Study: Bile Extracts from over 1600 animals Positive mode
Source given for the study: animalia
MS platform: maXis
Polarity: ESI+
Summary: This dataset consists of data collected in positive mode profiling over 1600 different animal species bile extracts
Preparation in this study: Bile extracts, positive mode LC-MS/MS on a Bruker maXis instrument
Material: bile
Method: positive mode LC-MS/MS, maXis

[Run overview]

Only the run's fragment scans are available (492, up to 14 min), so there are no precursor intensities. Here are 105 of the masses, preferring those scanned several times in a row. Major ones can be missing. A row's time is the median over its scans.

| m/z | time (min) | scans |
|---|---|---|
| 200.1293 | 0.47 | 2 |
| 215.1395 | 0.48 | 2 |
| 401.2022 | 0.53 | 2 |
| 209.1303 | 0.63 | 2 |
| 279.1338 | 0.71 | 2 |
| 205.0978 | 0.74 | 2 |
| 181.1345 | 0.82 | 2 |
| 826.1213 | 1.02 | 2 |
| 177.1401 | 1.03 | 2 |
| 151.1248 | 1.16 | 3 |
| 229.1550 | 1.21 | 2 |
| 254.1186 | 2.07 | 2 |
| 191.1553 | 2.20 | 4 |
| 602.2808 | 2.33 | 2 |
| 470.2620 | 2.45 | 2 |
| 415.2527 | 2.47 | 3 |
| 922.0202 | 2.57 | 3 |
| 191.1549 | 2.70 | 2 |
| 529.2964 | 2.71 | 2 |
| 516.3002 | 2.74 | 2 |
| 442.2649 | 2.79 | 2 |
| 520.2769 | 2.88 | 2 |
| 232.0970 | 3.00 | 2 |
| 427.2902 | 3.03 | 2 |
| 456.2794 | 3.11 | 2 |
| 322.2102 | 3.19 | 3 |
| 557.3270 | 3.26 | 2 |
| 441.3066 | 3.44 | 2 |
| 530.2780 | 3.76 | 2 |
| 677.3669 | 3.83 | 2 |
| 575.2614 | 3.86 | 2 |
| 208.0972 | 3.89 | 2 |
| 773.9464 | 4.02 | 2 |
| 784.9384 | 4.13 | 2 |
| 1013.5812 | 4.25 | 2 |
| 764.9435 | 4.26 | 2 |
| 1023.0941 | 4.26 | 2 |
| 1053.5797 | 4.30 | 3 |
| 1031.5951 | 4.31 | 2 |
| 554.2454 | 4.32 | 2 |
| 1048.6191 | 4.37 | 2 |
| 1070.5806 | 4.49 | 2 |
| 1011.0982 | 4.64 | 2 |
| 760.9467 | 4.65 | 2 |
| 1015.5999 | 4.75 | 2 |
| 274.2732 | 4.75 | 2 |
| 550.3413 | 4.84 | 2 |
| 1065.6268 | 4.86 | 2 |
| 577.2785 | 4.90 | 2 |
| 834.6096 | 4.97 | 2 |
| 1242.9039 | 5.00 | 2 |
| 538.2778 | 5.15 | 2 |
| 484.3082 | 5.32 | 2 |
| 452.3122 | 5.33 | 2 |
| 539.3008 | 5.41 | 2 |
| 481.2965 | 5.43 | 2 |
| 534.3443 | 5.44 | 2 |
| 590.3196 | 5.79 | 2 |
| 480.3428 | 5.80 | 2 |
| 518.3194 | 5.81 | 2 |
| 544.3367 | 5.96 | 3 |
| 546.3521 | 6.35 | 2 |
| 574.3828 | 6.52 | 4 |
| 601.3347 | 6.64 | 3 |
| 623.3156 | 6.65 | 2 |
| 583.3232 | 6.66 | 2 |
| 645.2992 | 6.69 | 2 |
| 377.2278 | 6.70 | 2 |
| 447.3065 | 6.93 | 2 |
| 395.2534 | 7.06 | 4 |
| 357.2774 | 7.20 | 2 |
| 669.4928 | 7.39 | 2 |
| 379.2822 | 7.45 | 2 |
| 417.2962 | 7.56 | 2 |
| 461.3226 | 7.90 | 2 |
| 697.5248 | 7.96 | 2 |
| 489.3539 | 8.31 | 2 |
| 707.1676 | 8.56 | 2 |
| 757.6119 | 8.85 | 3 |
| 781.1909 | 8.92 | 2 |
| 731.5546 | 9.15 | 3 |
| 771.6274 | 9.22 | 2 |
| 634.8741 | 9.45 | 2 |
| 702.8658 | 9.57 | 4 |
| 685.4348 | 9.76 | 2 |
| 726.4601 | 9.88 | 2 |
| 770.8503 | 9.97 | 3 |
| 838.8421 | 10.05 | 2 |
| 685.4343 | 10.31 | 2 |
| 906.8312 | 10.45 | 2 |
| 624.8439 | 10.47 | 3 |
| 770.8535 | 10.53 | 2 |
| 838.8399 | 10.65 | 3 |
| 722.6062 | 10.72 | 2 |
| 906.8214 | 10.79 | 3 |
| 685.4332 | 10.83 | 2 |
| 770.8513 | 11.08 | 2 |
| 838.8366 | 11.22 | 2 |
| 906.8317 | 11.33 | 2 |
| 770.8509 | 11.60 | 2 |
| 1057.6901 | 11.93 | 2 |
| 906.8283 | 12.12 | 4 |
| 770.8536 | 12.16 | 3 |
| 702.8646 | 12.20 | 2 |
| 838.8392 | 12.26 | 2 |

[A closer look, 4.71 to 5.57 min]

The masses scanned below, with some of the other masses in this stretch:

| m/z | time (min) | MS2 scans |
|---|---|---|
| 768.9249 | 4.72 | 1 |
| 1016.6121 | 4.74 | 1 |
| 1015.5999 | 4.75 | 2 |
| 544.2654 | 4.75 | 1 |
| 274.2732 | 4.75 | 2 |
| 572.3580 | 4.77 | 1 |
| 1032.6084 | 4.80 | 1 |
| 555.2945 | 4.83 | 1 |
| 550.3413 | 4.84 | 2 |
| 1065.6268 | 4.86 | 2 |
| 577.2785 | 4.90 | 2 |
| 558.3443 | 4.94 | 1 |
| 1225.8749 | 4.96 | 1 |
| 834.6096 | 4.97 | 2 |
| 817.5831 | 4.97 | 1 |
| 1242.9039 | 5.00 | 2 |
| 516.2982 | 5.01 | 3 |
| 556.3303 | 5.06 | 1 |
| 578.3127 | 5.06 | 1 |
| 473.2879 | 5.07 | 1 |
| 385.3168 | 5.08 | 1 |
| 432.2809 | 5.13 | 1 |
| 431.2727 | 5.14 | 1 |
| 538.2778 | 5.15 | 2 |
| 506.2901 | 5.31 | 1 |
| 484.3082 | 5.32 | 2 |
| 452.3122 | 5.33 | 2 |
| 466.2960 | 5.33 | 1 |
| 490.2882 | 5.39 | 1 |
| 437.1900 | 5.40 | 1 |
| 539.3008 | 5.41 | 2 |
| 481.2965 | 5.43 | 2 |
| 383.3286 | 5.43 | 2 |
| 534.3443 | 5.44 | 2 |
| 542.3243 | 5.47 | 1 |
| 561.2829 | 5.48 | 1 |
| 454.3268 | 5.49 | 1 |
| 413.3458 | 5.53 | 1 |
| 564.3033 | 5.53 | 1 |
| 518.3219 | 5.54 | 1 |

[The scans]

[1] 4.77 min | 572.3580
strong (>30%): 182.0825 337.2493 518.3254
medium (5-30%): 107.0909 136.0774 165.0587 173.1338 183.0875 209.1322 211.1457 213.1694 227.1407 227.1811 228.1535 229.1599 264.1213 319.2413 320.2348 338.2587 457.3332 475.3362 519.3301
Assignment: Level 3: C33H49NO7 | [M+H]+ | Tyr-CA or isomer | C1C(O)CCC2(C)C1CC(O)C1C2CC(O)C2(C)C(C(C)CCC(=O)NC(Cc3ccc(O)cc3)C(=O)O)CCC12.
Peak assignments: 136.0774 C8H10NO+; 182.0825 C9H12NO3+; 209.1322 C16H17+; 227.1811 C17H23+; 229.1599 C16H21O+; 319.2413 C24H31+; 337.2493 C24H33O+; 518.3254 C33H44NO4+ (3 H2O lost)

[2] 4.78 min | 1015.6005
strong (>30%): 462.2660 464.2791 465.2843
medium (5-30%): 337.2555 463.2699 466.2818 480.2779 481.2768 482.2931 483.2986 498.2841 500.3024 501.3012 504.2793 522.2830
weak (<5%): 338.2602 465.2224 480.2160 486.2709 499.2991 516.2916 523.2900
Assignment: Ion C54H88NaO16+, likely [2M+Na]+ of C27H44O8; structure open. This ion alone may not settle the call.

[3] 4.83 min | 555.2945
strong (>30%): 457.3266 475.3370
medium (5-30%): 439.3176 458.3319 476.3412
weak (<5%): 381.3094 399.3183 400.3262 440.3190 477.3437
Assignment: Ion C27H48NaO8S+, likely [M+Na]+ of C27H48O8S; structure open. Likely class: Steroids and steroid derivatives.
Peak assignments: 439.3176 C24H48NaO3S+; 457.3266 C27H46NaO4+ (H2O4S lost); 475.3370 C27H48NaO5+ (SO3 lost)

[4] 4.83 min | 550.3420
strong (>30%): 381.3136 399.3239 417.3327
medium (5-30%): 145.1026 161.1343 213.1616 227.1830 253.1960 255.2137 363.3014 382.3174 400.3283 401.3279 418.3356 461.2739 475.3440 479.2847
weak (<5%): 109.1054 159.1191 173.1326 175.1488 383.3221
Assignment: Appears at about the same time as scan 3, and the two masses fit one molecule, C27H48O8S, as [M+Na]+ there and [M+NH4]+ here. The ion is then C27H52NO8S+.

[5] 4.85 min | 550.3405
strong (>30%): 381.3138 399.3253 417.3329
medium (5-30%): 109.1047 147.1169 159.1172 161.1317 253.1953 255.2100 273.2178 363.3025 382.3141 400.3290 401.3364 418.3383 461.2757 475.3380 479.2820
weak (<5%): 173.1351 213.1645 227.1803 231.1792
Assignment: Appears at about the same time as scan 3, and together they fit one molecule, C27H48O8S, as [M+Na]+ there and [M+NH4]+ here. So this ion is probably C27H52NO8S+.
Peak assignments: 147.1169 C11H15+; 159.1172 C12H15+; 161.1317 C12H17+; 173.1351 C10H21S+; 213.1645 C16H21+; 227.1803 C17H23+; 231.1792 C13H27OS+; 253.1953 C19H25+; 255.2100 C19H27+; 399.3253 C24H47O2S+; 461.2757 C27H41O4S+; 479.2820 C27H43O5S+

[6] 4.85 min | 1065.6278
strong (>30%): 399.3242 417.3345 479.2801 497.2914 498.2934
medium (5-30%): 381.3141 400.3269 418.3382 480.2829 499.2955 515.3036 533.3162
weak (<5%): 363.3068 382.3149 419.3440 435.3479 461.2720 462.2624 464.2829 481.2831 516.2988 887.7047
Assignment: Composition C54H97O16S2+; not identified further. Likely class: Steroids and steroid derivatives.
Structure candidates for C27H48O8S [2M+H]+, most likely first: 5b-Cyprinol sulfate, CC(CCCC(CO)COS(=O)(=O)O)C1CCC2C3C(O)CC4CC(O)CCC4(C)C3CC(O)C12C 24%; CC(CCCC(CO)COS(=O)(=O)O)C1CCC2C3C(O)CC4CC(O)CCC4(C)C3C(O)CC12C 7%; CC(CCCC(C)(O)COS(=O)(=O)O)C1CCC2C3C(O)CC4CC(O)CCC4(C)C3CC(O)C12C 3%; other 66%
Peak assignments: 381.3141 C27H41O+; 399.3242 C27H43O2+; 417.3345 C27H45O3+

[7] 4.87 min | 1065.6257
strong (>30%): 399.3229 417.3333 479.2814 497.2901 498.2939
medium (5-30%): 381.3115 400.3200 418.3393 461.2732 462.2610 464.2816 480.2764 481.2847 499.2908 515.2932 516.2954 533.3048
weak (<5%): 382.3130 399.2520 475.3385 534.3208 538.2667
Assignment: Composition C54H97O16S2+; not identified further. This ion alone may not settle the call.
Peak assignments: 381.3115 C27H41O+; 399.3229 C27H43O2+; 417.3333 C27H45O3+

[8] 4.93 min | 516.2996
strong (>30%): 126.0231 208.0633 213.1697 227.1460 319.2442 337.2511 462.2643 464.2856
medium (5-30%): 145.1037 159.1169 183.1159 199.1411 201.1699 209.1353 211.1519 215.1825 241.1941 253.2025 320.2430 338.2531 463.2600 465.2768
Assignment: Composition C26H46NO7S+; not identified further. Likely class: Steroids and steroid derivatives.
Peak assignments: 126.0231 C2H8NO3S+; 145.1037 C8H17S+; 159.1169 C12H15+; 183.1159 C14H15+; 201.1699 C12H25S+; 211.1519 C13H23S+; 213.1697 C13H25S+; 215.1825 C13H27S+; 241.1941 C18H25+; 337.2511 C24H33O+; 462.2643 C26H40NO4S+ (3 H2O lost)

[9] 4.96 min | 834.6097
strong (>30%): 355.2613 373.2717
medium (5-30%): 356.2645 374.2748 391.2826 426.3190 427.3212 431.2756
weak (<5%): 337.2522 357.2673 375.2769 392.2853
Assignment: Composition C48H84NO10+; not identified further. Likely class: Steroids and steroid derivatives.
Peak assignments: 355.2613 C24H35O2+; 373.2717 C24H37O3+; 391.2826 C24H39O4+

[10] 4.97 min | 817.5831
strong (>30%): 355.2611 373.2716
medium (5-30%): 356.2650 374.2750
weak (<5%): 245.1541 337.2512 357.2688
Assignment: Composition C48H81O10+; not identified further. Likely class: Steroids and steroid derivatives.
Peak assignments: 337.2512 C24H33O+; 355.2611 C24H35O2+; 373.2716 C24H37O3+

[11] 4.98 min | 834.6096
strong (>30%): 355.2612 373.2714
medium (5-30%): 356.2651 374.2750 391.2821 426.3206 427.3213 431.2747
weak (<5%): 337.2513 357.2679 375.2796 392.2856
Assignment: Composition C48H84NO10+; not identified further. Likely class: Steroids and steroid derivatives.
Peak assignments: 355.2612 C24H35O2+; 373.2714 C24H37O3+; 391.2821 C24H39O4+; 431.2747 C33H35+

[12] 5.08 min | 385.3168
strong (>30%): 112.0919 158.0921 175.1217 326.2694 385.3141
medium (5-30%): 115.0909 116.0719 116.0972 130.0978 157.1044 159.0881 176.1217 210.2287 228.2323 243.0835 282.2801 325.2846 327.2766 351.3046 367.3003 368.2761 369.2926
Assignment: Ion C20H41N4O3+, likely [M+H]+ of C20H40N4O3; structure open. Likely class: Carboxylic acids and derivatives.
Structure candidates for C20H40N4O3 [M+H]+, most likely first: C14:0 N-Acyl Arginine, CCCCCCCCCCCCCC(=O)NC(CCCN=C(N)N)C(=O)O 21%; other 79%
Peak assignments: 116.0719 C5H10NO2+; 130.0978 C5H12N3O+; 158.0921 C6H12N3O2+; 159.0881 C5H11N4O2+; 175.1217 C11H15N2+; 228.2323 C14H30NO+; 282.2801 C18H36NO+; 325.2846 C19H37N2O2+ (CH4N2O lost); 326.2694 C19H36NO3+ (CH5N3 lost); 327.2766 C17H35N4O2+ (C3H6O lost); 385.3141 C20H41N4O3+ precursor

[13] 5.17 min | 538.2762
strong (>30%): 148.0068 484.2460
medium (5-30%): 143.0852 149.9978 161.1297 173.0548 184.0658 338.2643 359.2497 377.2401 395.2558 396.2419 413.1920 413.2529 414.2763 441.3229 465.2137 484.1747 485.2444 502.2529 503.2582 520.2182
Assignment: Tentative composition C26H45NNaO7S+. Likely class: Steroids and steroid derivatives.
Peak assignments: 148.0068 C4H6NO3S+; 149.9978 C5H5NNaOS+; 184.0658 C5H14NO4S+; 441.3229 C25H45O6+ (CNNaOS lost)

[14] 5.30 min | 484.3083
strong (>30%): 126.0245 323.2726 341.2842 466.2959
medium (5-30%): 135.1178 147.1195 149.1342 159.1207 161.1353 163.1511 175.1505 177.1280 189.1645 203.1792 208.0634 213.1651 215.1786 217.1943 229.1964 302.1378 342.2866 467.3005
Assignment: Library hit: Taurolithocholic acid; C26H45NO5S; [M+H]+; CC(CCC(=O)NCCS(=O)(=O)O)C1CCC2C3CCC4CC(O)CCC4(C)C3CCC12C. Isomers are not excluded. Belongs to Lipids and lipid-like molecules / Steroids and steroid derivatives.
Peak assignments: 135.1178 C10H15+; 147.1195 C8H19S+; 149.1342 C11H17+; 159.1207 C9H19S+; 161.1353 C9H21S+; 177.1280 C12H17O+; 189.1645 C14H21+; 203.1792 C15H23+; 208.0634 C7H14NO4S+; 213.1651 C16H21+; 215.1786 C16H23+; 217.1943 C16H25+; 323.2726 C24H35+; 466.2959 C26H44NO4S+ (H2O lost)

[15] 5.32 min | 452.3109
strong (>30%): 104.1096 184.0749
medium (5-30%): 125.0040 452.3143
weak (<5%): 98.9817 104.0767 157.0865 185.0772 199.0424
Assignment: Tentatively the lipid LPC O-14:1 (C22H46NO6P, [M+H]+).

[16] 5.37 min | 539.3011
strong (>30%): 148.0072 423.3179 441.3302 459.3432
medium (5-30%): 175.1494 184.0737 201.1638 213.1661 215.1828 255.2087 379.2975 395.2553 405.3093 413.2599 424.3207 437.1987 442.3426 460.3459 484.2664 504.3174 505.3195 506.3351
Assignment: Tentative composition C27H48NaO7S+. A better scan would help confirm this.
Peak assignments: 175.1494 C13H19+; 215.1828 C13H27S+; 413.2599 C19H41O7S+; 437.1987 C21H34NaO6S+; 441.3302 C27H46NaO3+ (H2O4S lost); 459.3432 C27H48NaO4+ (SO3 lost); 505.3195 C27H46NaO7+ (H2S lost)

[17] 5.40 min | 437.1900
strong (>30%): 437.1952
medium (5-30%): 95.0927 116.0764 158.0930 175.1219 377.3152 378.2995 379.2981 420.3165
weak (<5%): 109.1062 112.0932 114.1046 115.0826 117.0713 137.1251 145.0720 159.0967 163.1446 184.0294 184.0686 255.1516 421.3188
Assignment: Tentative composition C24H30NaO6+. A better scan would help confirm this.

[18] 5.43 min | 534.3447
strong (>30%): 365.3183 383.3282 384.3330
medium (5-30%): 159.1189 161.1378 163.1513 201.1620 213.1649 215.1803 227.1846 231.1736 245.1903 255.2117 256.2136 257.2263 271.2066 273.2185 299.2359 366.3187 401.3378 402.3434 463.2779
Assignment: Composition C27H52NO7S+; not identified further. A better scan would help confirm this.

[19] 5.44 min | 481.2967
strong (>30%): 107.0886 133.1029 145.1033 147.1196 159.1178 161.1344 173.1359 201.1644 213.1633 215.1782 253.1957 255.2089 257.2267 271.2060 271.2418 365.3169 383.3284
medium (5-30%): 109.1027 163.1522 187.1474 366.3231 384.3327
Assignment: Ion C27H45O5S+, likely [M+H-2H2O]+ of C27H48O7S; structure open. Likely class: Steroids and steroid derivatives.
Structure candidates for C27H48O7S [M+H-2H2O]+, most likely first: CC(CCCC(C)C1CCC2C3C(O)CC4CC(O)CCC4(C)C3CC(O)C12C)COS(=O)(=O)O (in silico) 10%; other 90%
Peak assignments: 109.1027 C8H13+; 133.1029 C10H13+; 147.1196 C8H19S+; 159.1178 C12H15+; 173.1359 C10H21S+; 187.1474 C14H19+; 201.1644 C15H21+; 213.1633 C16H21+; 215.1782 C16H23+; 253.1957 C19H25+; 255.2089 C19H27+; 257.2267 C19H29+; 271.2060 C19H27O+; 271.2418 C20H31+; 383.3284 C27H43O+ (H2O4S lost)

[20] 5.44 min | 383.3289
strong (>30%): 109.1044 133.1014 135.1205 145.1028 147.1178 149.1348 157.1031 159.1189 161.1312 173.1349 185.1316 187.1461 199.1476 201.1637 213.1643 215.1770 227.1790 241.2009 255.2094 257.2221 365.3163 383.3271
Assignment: Composition C27H43O+; not identified further. Likely class: Steroids and steroid derivatives. May be an in-source fragment.
Peak assignments: 133.1014 C10H13+; 145.1028 C11H13+; 147.1178 C11H15+; 157.1031 C12H13+; 159.1189 C12H15+; 161.1312 C12H17+; 173.1349 C13H17+; 185.1316 C14H17+; 199.1476 C15H19+; 201.1637 C15H21+; 213.1643 C16H21+; 227.1790 C17H23+; 255.2094 C19H27+; 383.3271 C27H43O+ precursor

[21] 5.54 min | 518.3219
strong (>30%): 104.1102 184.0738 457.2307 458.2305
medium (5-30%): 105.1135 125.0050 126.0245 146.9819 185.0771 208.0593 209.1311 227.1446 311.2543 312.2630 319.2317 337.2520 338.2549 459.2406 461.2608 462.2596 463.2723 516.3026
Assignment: Ion C26H49NO7P+, likely [M+H]+ of C26H48NO7P; structure open. Much of the strong signal is not assigned to this ion.

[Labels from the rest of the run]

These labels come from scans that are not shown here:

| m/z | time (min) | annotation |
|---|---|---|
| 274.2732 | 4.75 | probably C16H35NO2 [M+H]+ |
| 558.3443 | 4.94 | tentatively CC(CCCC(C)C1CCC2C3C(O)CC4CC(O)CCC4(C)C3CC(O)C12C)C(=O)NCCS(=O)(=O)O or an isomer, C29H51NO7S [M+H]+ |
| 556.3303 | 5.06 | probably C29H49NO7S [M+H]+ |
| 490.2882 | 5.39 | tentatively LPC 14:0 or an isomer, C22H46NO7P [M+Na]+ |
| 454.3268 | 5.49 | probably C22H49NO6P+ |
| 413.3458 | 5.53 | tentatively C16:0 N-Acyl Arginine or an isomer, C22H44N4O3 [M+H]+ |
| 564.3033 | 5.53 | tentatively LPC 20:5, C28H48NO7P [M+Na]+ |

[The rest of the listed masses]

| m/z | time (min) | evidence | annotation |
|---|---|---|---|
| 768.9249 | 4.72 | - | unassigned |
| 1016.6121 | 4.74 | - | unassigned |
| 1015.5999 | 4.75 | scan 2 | probably C27H44O8 [2M+Na]+ |
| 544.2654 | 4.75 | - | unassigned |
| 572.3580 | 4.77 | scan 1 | tentatively Tyr-CA or an isomer, C33H49NO7 [M+H]+ |
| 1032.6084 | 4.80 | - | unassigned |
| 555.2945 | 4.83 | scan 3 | probably C27H48O8S [M+Na]+ |
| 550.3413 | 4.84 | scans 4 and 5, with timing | probably [M+NH4]+ of the molecule that gives 555.2945 (C27H48O8S) |
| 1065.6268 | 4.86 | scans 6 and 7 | C54H97O16S2+ |
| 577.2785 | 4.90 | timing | probably [M+2Na-H]+ of the molecule that gives 555.2945 (C27H48O8S) |
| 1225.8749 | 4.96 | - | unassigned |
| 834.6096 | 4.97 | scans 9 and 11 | C48H84NO10+ |
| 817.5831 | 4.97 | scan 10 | C48H81O10+ |
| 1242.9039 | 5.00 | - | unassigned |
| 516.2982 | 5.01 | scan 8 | C26H46NO7S+ |
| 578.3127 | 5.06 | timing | probably [M+Na]+ of the molecule that gives 556.3303 (C29H49NO7S) |
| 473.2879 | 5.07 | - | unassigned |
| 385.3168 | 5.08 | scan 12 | probably C20H40N4O3 [M+H]+ |
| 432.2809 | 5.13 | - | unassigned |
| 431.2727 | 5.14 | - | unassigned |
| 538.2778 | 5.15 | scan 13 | tentatively C26H45NNaO7S+ |
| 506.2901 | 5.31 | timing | probably [M+Na]+ of the molecule that gives 484.3082 (putatively Taurolithocholic acid) |
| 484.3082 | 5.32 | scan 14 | putatively Taurolithocholic acid, C26H45NO5S [M+H]+ |
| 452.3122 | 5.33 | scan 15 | tentatively LPC O-14:1, C22H46NO6P [M+H]+ |
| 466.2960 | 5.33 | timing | probably [M+H-H2O]+ of the molecule that gives 484.3082 (putatively Taurolithocholic acid) |
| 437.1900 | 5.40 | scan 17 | tentatively C24H30NaO6+ |
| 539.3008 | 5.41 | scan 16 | tentatively C27H48NaO7S+ |
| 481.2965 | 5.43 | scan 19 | probably C27H48O7S [M+H-2H2O]+ |
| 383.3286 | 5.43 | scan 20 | C27H43O+ |
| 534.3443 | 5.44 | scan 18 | probably C27H52NO7S+ |
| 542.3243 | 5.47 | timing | probably [M+H]+ of the molecule that gives 564.3033 (tentatively LPC 20:5) |
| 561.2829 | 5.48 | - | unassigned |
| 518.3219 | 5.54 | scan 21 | probably C26H48NO7P [M+H]+ (the spectrum may be mixed) |

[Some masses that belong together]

- At 4.83 min, 3 masses probably come from one molecule, C27H48O8S: 555.2945 [M+Na]+, 550.3413 [M+NH4]+ and 577.2785 [M+2Na-H]+.
- At 5.06 min, 2 masses probably come from one molecule, C29H49NO7S: 556.3303 [M+H]+ and 578.3127 [M+Na]+.
- At 5.32 min, 3 masses probably come from one molecule, putatively Taurolithocholic acid (C26H45NO5S): 484.3082 [M+H]+, 506.2901 [M+Na]+ and 466.2960 [M+H-H2O]+.
- At 5.53 min, 2 masses probably come from one molecule, tentatively LPC 20:5 (C28H48NO7P): 564.3033 [M+Na]+ and 542.3243 [M+H]+.